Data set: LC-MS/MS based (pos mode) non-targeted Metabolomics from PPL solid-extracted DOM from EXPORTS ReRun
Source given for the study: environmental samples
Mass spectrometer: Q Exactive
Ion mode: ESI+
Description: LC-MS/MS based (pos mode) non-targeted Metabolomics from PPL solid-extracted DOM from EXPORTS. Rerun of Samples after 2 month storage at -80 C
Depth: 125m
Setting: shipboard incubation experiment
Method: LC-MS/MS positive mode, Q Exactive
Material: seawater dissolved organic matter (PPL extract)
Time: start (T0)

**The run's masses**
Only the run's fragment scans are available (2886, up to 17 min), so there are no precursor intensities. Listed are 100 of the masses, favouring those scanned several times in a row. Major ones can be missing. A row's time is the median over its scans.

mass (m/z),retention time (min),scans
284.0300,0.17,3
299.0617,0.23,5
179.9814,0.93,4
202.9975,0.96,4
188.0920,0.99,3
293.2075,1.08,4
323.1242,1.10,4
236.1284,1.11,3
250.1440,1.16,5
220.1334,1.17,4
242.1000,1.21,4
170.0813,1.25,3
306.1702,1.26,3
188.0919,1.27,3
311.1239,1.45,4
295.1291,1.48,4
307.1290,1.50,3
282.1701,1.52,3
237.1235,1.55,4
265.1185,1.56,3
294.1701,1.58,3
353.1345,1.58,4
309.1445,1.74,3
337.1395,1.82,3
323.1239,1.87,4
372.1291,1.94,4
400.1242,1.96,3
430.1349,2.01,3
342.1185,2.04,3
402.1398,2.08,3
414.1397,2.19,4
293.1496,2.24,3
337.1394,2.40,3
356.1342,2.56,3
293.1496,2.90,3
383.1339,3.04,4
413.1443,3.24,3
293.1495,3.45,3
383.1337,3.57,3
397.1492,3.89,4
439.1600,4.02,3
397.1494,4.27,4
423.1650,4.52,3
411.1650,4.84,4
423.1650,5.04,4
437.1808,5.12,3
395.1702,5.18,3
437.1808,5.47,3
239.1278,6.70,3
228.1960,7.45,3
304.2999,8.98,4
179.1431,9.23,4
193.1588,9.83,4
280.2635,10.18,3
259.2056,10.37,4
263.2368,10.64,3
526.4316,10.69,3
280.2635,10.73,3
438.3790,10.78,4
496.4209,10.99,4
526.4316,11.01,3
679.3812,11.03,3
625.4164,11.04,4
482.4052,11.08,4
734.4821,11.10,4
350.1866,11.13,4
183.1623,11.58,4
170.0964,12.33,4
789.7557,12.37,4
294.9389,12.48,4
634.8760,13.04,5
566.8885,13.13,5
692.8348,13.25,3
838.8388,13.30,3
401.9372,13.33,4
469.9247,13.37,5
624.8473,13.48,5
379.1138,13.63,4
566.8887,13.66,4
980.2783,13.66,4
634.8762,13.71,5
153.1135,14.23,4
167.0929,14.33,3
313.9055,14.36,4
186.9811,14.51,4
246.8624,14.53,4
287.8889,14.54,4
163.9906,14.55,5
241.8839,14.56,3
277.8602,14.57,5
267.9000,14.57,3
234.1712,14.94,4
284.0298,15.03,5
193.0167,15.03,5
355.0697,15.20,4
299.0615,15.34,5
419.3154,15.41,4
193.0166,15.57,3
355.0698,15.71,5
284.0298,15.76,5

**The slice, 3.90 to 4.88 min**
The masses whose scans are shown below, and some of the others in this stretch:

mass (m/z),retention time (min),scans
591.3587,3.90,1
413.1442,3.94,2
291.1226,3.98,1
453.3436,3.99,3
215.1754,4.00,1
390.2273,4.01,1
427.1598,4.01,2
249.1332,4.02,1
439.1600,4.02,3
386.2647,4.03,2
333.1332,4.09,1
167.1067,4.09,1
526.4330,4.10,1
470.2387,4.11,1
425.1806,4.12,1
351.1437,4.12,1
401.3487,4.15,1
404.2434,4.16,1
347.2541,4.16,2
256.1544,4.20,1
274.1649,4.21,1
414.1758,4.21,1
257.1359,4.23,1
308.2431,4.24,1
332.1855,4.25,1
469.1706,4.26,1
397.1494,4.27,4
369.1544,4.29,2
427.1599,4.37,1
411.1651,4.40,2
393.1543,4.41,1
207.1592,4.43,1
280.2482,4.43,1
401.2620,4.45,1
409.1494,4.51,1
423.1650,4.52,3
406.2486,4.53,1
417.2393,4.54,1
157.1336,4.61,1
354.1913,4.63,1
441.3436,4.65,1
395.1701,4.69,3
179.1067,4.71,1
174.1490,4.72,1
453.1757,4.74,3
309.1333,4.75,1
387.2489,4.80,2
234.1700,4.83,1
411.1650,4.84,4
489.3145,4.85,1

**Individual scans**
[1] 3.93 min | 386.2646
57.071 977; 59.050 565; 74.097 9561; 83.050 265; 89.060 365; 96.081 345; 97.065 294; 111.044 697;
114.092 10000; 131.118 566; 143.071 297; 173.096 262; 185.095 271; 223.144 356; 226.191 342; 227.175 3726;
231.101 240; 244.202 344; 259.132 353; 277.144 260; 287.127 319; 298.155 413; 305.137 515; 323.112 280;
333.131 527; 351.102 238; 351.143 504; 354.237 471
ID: Likely formula C19H35N3O5 ([M+H]+, ion C19H36N3O5+).
Peak formulas, by exact mass:
- m/z 227.175 C12H23N2O2+
- m/z 131.118 C6H15N2O+
- m/z 114.092 C6H12NO+
- m/z 111.044 C6H7O2+
- m/z 74.097 C4H12N+
- m/z 59.050 C3H7O+
- m/z 57.071 C4H9+

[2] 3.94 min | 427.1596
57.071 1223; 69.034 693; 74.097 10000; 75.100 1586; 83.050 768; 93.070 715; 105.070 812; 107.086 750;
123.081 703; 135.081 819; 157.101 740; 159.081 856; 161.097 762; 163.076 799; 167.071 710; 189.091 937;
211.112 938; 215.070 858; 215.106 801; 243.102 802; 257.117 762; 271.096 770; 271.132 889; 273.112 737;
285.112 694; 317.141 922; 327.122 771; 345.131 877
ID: Ion formula probably C20H27O10+. This ion alone may not settle the call. Much of the strong signal is not assigned to this ion.

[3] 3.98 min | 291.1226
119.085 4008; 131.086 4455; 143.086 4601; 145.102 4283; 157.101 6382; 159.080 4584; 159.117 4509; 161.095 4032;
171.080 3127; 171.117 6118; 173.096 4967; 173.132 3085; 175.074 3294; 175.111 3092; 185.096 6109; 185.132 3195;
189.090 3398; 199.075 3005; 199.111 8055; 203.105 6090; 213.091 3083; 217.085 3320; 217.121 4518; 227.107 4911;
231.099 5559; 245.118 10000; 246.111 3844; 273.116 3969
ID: Precursor loses CH2O2 to 245.118, CH2O2 + H2O to 227.107, C5H8O4 to 159.080. Fragments with one fitting formula: 173.096 C12H13O+, 171.117 C13H15+, 145.102 C11H13+, 143.086 C11H11+, 131.086 C10H11+, 119.085 C9H11+. No confident formula. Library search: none.

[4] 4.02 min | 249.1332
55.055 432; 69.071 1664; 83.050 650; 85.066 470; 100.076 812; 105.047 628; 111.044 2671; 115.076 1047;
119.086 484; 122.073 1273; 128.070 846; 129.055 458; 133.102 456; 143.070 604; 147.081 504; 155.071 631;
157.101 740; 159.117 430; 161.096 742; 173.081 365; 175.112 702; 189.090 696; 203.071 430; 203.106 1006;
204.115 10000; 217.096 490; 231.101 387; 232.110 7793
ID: Composition C11H21O6+; not identified further. A better scan would help confirm this.

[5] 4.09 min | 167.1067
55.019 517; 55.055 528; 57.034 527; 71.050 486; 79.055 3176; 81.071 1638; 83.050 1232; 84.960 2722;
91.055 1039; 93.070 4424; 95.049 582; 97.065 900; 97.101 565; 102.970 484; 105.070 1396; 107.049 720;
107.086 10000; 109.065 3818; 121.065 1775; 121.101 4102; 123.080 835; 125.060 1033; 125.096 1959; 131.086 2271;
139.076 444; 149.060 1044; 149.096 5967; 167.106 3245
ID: Composition C10H15O2+; not identified further.
Peak formulas, by exact mass:
- m/z 167.106 precursor
- m/z 149.096 C10H13O+ (loss of H2O)
- m/z 139.076 C8H11O2+ (loss of C2H4)
- m/z 131.086 C10H11+ (loss of 2 H2O)
- m/z 125.096 C8H13O+ (loss of C2H2O)
- m/z 125.060 C7H9O2+ (loss of C3H6)
- m/z 123.080 C8H11O+ (loss of C2H4O)
- m/z 121.101 C9H13+ (loss of CH2O2)
- m/z 121.065 C8H9O+ (loss of C2H6O)
- m/z 109.065 C7H9O+ (loss of C3H6O)
- m/z 107.086 C8H11+ (loss of C2H4O2)
- m/z 107.049 C7H7O+ (loss of C3H8O)
- m/z 105.070 C8H9+ (loss of C2H6O2)
- m/z 97.101 C7H13+ (loss of C3H2O2)
- m/z 97.065 C6H9O+ (loss of C4H6O)
- m/z 95.049 C6H7O+ (loss of C4H8O)
- m/z 93.070 C7H9+ (loss of C3H6O2)
- m/z 91.055 C7H7+ (loss of C3H8O2)
- m/z 83.050 C5H7O+ (loss of C5H8O)
- m/z 81.071 C6H9+ (loss of C4H6O2)
- m/z 79.055 C6H7+ (loss of C4H8O2)
- m/z 71.050 C4H7O+ (loss of C6H8O)
- m/z 57.034 C3H5O+
- m/z 55.055 C4H7+
- m/z 55.019 C3H3O+

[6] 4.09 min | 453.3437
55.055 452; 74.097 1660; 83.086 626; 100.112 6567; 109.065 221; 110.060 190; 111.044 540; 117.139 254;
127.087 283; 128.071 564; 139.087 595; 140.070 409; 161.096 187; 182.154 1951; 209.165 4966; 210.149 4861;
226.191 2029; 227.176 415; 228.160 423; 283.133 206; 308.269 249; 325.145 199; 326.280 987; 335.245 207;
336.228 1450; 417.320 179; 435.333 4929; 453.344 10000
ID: Composition C24H45N4O4+; not identified further.
Peak formulas, by exact mass:
- m/z 453.344 precursor
- m/z 336.228 C18H30N3O3+
- m/z 228.160 C12H22NO3+
- m/z 227.176 C12H23N2O2+
- m/z 226.191 C12H24N3O+
- m/z 210.149 C12H20NO2+
- m/z 209.165 C12H21N2O+
- m/z 182.154 C11H20NO+
- m/z 140.070 C7H10NO2+
- m/z 139.087 C7H11N2O+
- m/z 128.071 C6H10NO2+
- m/z 127.087 C6H11N2O+
- m/z 111.044 C6H7O2+
- m/z 100.112 C6H14N+
- m/z 83.086 C6H11+
- m/z 74.097 C4H12N+
- m/z 55.055 C4H7+

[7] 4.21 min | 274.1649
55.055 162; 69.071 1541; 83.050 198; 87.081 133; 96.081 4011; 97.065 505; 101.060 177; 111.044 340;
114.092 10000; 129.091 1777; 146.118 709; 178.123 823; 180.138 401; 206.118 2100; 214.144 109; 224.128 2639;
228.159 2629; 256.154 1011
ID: Composition C13H24NO5+; not identified further. Likely class: Fatty Acyls.
Peak formulas, by exact mass:
- m/z 256.154 C13H22NO4+ (loss of H2O)
- m/z 228.159 C12H22NO3+ (loss of CH2O2)
- m/z 224.128 C12H18NO3+
- m/z 206.118 C12H16NO2+
- m/z 180.138 C11H18NO+ (loss of C2H6O4)
- m/z 178.123 C11H16NO+
- m/z 146.118 C7H16NO2+
- m/z 129.091 C7H13O2+
- m/z 114.092 C6H12NO+
- m/z 97.065 C6H9O+
- m/z 96.081 C6H10N+
- m/z 69.071 C5H9+

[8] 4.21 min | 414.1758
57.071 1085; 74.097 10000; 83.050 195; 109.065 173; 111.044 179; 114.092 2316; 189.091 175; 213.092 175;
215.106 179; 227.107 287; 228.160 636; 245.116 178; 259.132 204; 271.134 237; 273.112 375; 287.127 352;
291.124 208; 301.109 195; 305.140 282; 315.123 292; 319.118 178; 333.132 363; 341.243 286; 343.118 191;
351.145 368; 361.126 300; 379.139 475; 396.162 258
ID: Composition C19H28NO9+; not identified further.
Peak formulas, by exact mass:
- m/z 379.139 C19H23O8+ (loss of H2O + NH3)
- m/z 228.160 C12H22NO3+
- m/z 57.071 C4H9+

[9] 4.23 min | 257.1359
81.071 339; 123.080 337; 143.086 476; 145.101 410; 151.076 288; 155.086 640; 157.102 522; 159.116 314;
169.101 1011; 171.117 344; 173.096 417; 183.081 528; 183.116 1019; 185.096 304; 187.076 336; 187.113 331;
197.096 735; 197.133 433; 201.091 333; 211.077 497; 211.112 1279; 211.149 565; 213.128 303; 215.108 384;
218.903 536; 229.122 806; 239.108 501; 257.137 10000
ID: Fragments with one fitting formula: 171.117 C13H15+, 157.102 C12H13+, 155.086 C12H11+, 145.101 C11H13+, 143.086 C11H11+. No confident formula. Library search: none.

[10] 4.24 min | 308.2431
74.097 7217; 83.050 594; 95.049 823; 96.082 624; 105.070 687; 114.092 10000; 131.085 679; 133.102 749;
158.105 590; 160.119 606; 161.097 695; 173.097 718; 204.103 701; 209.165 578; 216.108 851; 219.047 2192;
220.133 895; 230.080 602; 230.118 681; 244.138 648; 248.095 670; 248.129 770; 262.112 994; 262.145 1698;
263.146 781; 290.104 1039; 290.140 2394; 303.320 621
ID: Ion formula probably C15H34NO5+. This spectrum alone may not be enough to confirm it.
Peak formulas, by exact mass:
- m/z 161.097 C11H13O+
- m/z 133.102 C10H13+
- m/z 131.085 C10H11+
- m/z 105.070 C8H9+
- m/z 95.049 C6H7O+
- m/z 83.050 C5H7O+

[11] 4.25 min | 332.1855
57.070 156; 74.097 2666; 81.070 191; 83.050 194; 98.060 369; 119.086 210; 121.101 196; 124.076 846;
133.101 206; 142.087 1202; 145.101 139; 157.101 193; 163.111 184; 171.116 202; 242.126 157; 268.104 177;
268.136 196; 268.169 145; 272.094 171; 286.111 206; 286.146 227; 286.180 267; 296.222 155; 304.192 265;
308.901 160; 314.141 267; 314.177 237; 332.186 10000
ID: Composition C19H26NO4+; not identified further.
Peak formulas, by exact mass:
- m/z 332.186 precursor
- m/z 314.177 C19H24NO3+ (loss of H2O)
- m/z 304.192 C18H26NO3+ (loss of CO)
- m/z 286.180 C18H24NO2+ (loss of CH2O2)
- m/z 171.116 C13H15+
- m/z 163.111 C11H15O+
- m/z 157.101 C12H13+
- m/z 145.101 C11H13+
- m/z 142.087 C7H12NO2+
- m/z 133.101 C10H13+
- m/z 124.076 C7H10NO+
- m/z 121.101 C9H13+
- m/z 119.086 C9H11+
- m/z 98.060 C5H8NO+
- m/z 83.050 C5H7O+
- m/z 81.070 C6H9+
- m/z 74.097 C4H12N+
- m/z 57.070 C4H9+

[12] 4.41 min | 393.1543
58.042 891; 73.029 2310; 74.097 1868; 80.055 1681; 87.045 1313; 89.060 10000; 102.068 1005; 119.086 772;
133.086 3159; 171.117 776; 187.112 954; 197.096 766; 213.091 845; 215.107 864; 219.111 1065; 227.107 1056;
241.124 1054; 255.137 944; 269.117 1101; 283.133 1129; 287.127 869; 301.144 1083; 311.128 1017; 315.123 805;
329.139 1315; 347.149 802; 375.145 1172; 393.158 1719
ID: Likely formula C20H24O8 ([M+H]+, ion C20H25O8+).
Peak formulas, by exact mass:
- m/z 393.158 precursor
- m/z 375.145 C20H23O7+ (loss of H2O)
- m/z 347.149 C19H23O6+ (loss of CH2O2)
- m/z 329.139 C19H21O5+ (loss of CH2O2 + H2O)
- m/z 315.123 C18H19O5+ (loss of C2H6O3)
- m/z 311.128 C19H19O4+
- m/z 301.144 C18H21O4+ (loss of C2H4O4)
- m/z 283.133 C18H19O3+
- m/z 269.117 C17H17O3+
- m/z 241.124 C16H17O2+
- m/z 227.107 C15H15O2+
- m/z 215.107 C14H15O2+
- m/z 213.091 C14H13O2+
- m/z 197.096 C14H13O+
- m/z 187.112 C13H15O+
- m/z 171.117 C13H15+
- m/z 133.086 C6H13O3+
- m/z 119.086 C9H11+
- m/z 89.060 C4H9O2+
- m/z 87.045 C4H7O2+
- m/z 73.029 C3H5O2+

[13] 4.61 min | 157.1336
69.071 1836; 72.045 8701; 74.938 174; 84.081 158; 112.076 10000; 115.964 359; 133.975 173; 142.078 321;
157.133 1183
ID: Likely formula C8H16N2O ([M+H]+, ion C8H17N2O+).
Peak formulas, by exact mass:
- m/z 157.133 precursor
- m/z 112.076 C6H10NO+ (loss of C2H7N)
- m/z 72.045 C3H6NO+ (loss of C5H11N)
- m/z 69.071 C5H9+ (loss of C3H8N2O)
Ranked candidates for C8H16N2O [M+H]+:
- N,N-dimethylpiperidine-1-carboxamide, CN(C)C(=O)N1CCCCC1: 43%
- something else: 57%

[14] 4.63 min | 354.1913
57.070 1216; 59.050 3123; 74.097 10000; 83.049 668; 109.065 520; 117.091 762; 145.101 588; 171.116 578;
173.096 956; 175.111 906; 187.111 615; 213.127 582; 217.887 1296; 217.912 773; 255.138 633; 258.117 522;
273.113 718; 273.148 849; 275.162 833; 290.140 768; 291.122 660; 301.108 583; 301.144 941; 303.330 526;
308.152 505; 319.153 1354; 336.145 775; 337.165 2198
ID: Composition C18H28NO6+; not identified further.
Peak formulas, by exact mass:
- m/z 337.165 C18H25O6+ (loss of NH3)
- m/z 301.144 C18H21O4+ (loss of 2 H2O + NH3)
- m/z 290.140 C16H20NO4+
- m/z 273.113 C16H17O4+
- m/z 255.138 C17H19O2+
- m/z 187.111 C13H15O+
- m/z 173.096 C12H13O+
- m/z 145.101 C11H13+
- m/z 117.091 C6H13O2+
- m/z 109.065 C7H9O+
- m/z 83.049 C5H7O+
- m/z 59.050 C3H7O+
- m/z 57.070 C4H9+

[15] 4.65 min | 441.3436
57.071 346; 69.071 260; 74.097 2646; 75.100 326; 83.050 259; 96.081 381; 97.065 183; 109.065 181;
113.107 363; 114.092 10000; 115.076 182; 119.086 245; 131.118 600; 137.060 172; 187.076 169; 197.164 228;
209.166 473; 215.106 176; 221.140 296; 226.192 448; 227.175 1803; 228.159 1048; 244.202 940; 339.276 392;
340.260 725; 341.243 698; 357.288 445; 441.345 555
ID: Ion formula probably C23H45N4O4+.
Peak formulas, by exact mass:
- m/z 441.345 precursor
- m/z 341.243 C18H33N2O4+
- m/z 340.260 C18H34N3O3+
- m/z 244.202 C12H26N3O2+
- m/z 228.159 C12H22NO3+
- m/z 227.175 C12H23N2O2+
- m/z 226.192 C12H24N3O+
- m/z 209.166 C12H21N2O+
- m/z 131.118 C6H15N2O+
- m/z 114.092 C6H12NO+
- m/z 74.097 C4H12N+

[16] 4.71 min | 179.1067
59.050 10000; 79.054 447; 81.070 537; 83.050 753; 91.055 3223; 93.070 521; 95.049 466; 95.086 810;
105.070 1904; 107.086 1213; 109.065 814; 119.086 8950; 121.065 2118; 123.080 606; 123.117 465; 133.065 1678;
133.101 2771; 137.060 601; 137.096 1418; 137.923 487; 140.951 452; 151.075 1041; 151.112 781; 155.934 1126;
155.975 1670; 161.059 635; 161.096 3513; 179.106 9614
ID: Likely formula C11H14O2 ([M+H]+, ion C11H15O2+).
Peak formulas, by exact mass:
- m/z 179.106 precursor
- m/z 161.096 C11H13O+ (loss of H2O)
- m/z 151.112 C10H15O+ (loss of CO)
- m/z 151.075 C9H11O2+ (loss of C2H4)
- m/z 137.096 C9H13O+ (loss of C2H2O)
- m/z 137.060 C8H9O2+ (loss of C3H6)
- m/z 133.101 C10H13+ (loss of CH2O2)
- m/z 133.065 C9H9O+ (loss of C2H6O)
- m/z 123.117 C9H15+ (loss of C2O2)
- m/z 123.080 C8H11O+ (loss of C3H4O)
- m/z 121.065 C8H9O+ (loss of C3H6O)
- m/z 119.086 C9H11+ (loss of C2H4O2)
- m/z 109.065 C7H9O+ (loss of C4H6O)
- m/z 107.086 C8H11+ (loss of C3H4O2)
- m/z 105.070 C8H9+ (loss of C3H6O2)
- m/z 95.086 C7H11+ (loss of C4H4O2)
- m/z 95.049 C6H7O+ (loss of C5H8O)
- m/z 93.070 C7H9+ (loss of C4H6O2)
- m/z 91.055 C7H7+ (loss of C4H8O2)
- m/z 83.050 C5H7O+ (loss of C6H8O)
- m/z 81.070 C6H9+ (loss of C5H6O2)
- m/z 79.054 C6H7+
- m/z 59.050 C3H7O+

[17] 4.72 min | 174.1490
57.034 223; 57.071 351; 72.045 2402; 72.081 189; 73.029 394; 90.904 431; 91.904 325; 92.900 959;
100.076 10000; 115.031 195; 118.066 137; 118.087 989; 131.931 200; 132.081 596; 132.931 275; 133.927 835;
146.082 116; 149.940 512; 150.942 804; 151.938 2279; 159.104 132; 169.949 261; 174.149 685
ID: Likely formula C9H19NO2 ([M+H]+, ion C9H20NO2+).
Peak formulas, by exact mass:
- m/z 174.149 precursor
- m/z 118.087 C5H12NO2+ (loss of C4H8)
- m/z 100.076 C5H10NO+ (loss of C4H10O)
- m/z 72.045 C3H6NO+

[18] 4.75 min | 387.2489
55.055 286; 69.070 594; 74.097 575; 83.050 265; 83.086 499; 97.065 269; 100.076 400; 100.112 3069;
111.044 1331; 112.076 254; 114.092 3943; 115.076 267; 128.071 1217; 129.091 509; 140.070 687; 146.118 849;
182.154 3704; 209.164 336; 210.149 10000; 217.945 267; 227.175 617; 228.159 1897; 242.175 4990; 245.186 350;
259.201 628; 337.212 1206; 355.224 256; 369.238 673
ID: Likely formula C19H34N2O6 ([M+H]+, ion C19H35N2O6+).
Peak formulas, by exact mass:
- m/z 259.201 C13H27N2O3+
- m/z 242.175 C13H24NO3+
- m/z 228.159 C12H22NO3+
- m/z 227.175 C12H23N2O2+
- m/z 210.149 C12H20NO2+
- m/z 182.154 C11H20NO+
- m/z 146.118 C7H16NO2+
- m/z 140.070 C7H10NO2+
- m/z 129.091 C7H13O2+
- m/z 128.071 C6H10NO2+
- m/z 114.092 C6H12NO+
- m/z 111.044 C6H7O2+
- m/z 100.112 C6H14N+
- m/z 100.076 C5H10NO+
- m/z 83.086 C6H11+
- m/z 74.097 C4H12N+
- m/z 69.070 C5H9+

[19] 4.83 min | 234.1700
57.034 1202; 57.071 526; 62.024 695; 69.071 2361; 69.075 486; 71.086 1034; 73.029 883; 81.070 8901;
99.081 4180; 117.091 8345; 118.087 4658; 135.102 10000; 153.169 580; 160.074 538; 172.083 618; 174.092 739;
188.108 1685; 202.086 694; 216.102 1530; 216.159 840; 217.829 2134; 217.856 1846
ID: Likely formula C11H23NO4 ([M+H]+, ion C11H24NO4+). Likely class: Carboxylic acids and derivatives.
Peak formulas, by exact mass:
- m/z 216.159 C11H22NO3+ (loss of H2O)
- m/z 135.102 C6H15O3+ (loss of C5H9NO)
- m/z 118.087 C5H12NO2+
- m/z 117.091 C6H13O2+
- m/z 99.081 C6H11O+
- m/z 81.070 C6H9+
- m/z 73.029 C3H5O2+
- m/z 71.086 C5H11+
- m/z 69.071 C5H9+
- m/z 62.024 CH4NO2+
- m/z 57.071 C4H9+
- m/z 57.034 C3H5O+
Ranked candidates for C11H23NO4 [M+H]+:
- 2,2-bis(hydroxymethyl)butyl N-butylcarbamate, CCCCNC(=O)OCC(CC)(CO)CO: 35%
- something else: 65%

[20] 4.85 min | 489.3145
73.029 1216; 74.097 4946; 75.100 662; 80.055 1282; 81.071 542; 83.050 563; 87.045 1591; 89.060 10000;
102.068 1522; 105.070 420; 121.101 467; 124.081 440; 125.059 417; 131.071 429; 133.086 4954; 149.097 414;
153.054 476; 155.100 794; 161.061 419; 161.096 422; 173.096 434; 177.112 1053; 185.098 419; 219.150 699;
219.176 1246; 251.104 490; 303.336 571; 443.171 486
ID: Likely formula C11H23NO4 ([2M+Na]+, ion C22H46N2NaO8+). Likely class: Carboxylic acids and derivatives. This ion alone may not settle the call.
Peak formulas, by exact mass:
- m/z 219.150 C13H19N2O+
- m/z 177.112 C8H17O4+
- m/z 173.096 C12H13O+
- m/z 161.096 C11H13O+
- m/z 161.061 C10H9O2+
- m/z 153.054 C8H9O3+
- m/z 149.097 C10H13O+
- m/z 133.086 C6H13O3+
- m/z 131.071 C6H11O3+
- m/z 125.059 C7H9O2+
- m/z 121.101 C9H13+
- m/z 105.070 C8H9+
- m/z 89.060 C4H9O2+
- m/z 87.045 C4H7O2+
- m/z 83.050 C5H7O+
- m/z 81.071 C6H9+
- m/z 74.097 C4H12N+
- m/z 73.029 C3H5O2+

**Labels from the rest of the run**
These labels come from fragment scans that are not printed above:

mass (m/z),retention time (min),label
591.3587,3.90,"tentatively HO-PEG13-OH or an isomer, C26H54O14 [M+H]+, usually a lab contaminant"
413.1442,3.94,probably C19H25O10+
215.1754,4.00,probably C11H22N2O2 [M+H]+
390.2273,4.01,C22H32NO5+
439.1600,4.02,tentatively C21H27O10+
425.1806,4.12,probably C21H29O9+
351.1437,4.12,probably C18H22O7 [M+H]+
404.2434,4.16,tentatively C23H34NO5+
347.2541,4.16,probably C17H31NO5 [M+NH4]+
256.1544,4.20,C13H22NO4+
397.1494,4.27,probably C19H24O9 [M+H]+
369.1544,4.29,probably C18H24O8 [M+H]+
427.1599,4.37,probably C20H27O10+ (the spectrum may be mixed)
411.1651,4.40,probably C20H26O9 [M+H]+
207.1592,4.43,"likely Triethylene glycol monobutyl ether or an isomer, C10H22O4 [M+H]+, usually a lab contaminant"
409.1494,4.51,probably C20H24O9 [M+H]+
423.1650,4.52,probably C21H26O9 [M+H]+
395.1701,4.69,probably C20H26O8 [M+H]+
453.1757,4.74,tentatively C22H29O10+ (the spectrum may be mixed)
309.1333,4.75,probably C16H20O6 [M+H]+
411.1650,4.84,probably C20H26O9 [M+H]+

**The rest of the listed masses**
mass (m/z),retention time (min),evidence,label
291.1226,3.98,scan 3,no label
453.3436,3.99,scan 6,C24H45N4O4+
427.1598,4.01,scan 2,tentatively C20H27O10+ (the spectrum may be mixed)
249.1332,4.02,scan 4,probably C11H21O6+
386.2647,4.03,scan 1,probably C19H35N3O5 [M+H]+
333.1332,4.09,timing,probably [M+H-H2O]+ of the molecule that gives 351.1437 (C18H22O7)
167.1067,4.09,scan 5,C10H15O2+
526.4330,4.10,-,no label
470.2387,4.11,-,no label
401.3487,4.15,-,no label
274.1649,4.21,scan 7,C13H24NO5+
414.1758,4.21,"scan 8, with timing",probably [M+NH4]+ of the molecule that gives 397.1494 (C19H24O9)
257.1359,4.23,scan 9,no label
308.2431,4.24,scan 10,tentatively C15H34NO5+
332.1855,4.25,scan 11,C19H26NO4+
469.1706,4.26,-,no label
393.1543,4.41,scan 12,probably C20H24O8 [M+H]+
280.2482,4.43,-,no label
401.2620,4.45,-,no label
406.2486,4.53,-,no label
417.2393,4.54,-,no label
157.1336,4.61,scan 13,probably C8H16N2O [M+H]+
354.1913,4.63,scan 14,C18H28NO6+
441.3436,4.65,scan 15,tentatively C23H45N4O4+
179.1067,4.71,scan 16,probably C11H14O2 [M+H]+
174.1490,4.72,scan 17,probably C9H19NO2 [M+H]+
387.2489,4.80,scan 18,probably C19H34N2O6 [M+H]+
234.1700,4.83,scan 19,probably C11H23NO4 [M+H]+
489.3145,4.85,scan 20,probably C11H23NO4 [2M+Na]+

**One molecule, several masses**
- At 4.12 min, 2 masses probably come from one molecule, C18H22O7: 351.1437 [M+H]+ and 333.1332 [M+H-H2O]+.
- At 4.27 min, 2 masses probably come from one molecule, C19H24O9: 397.1494 [M+H]+ and 414.1758 [M+NH4]+.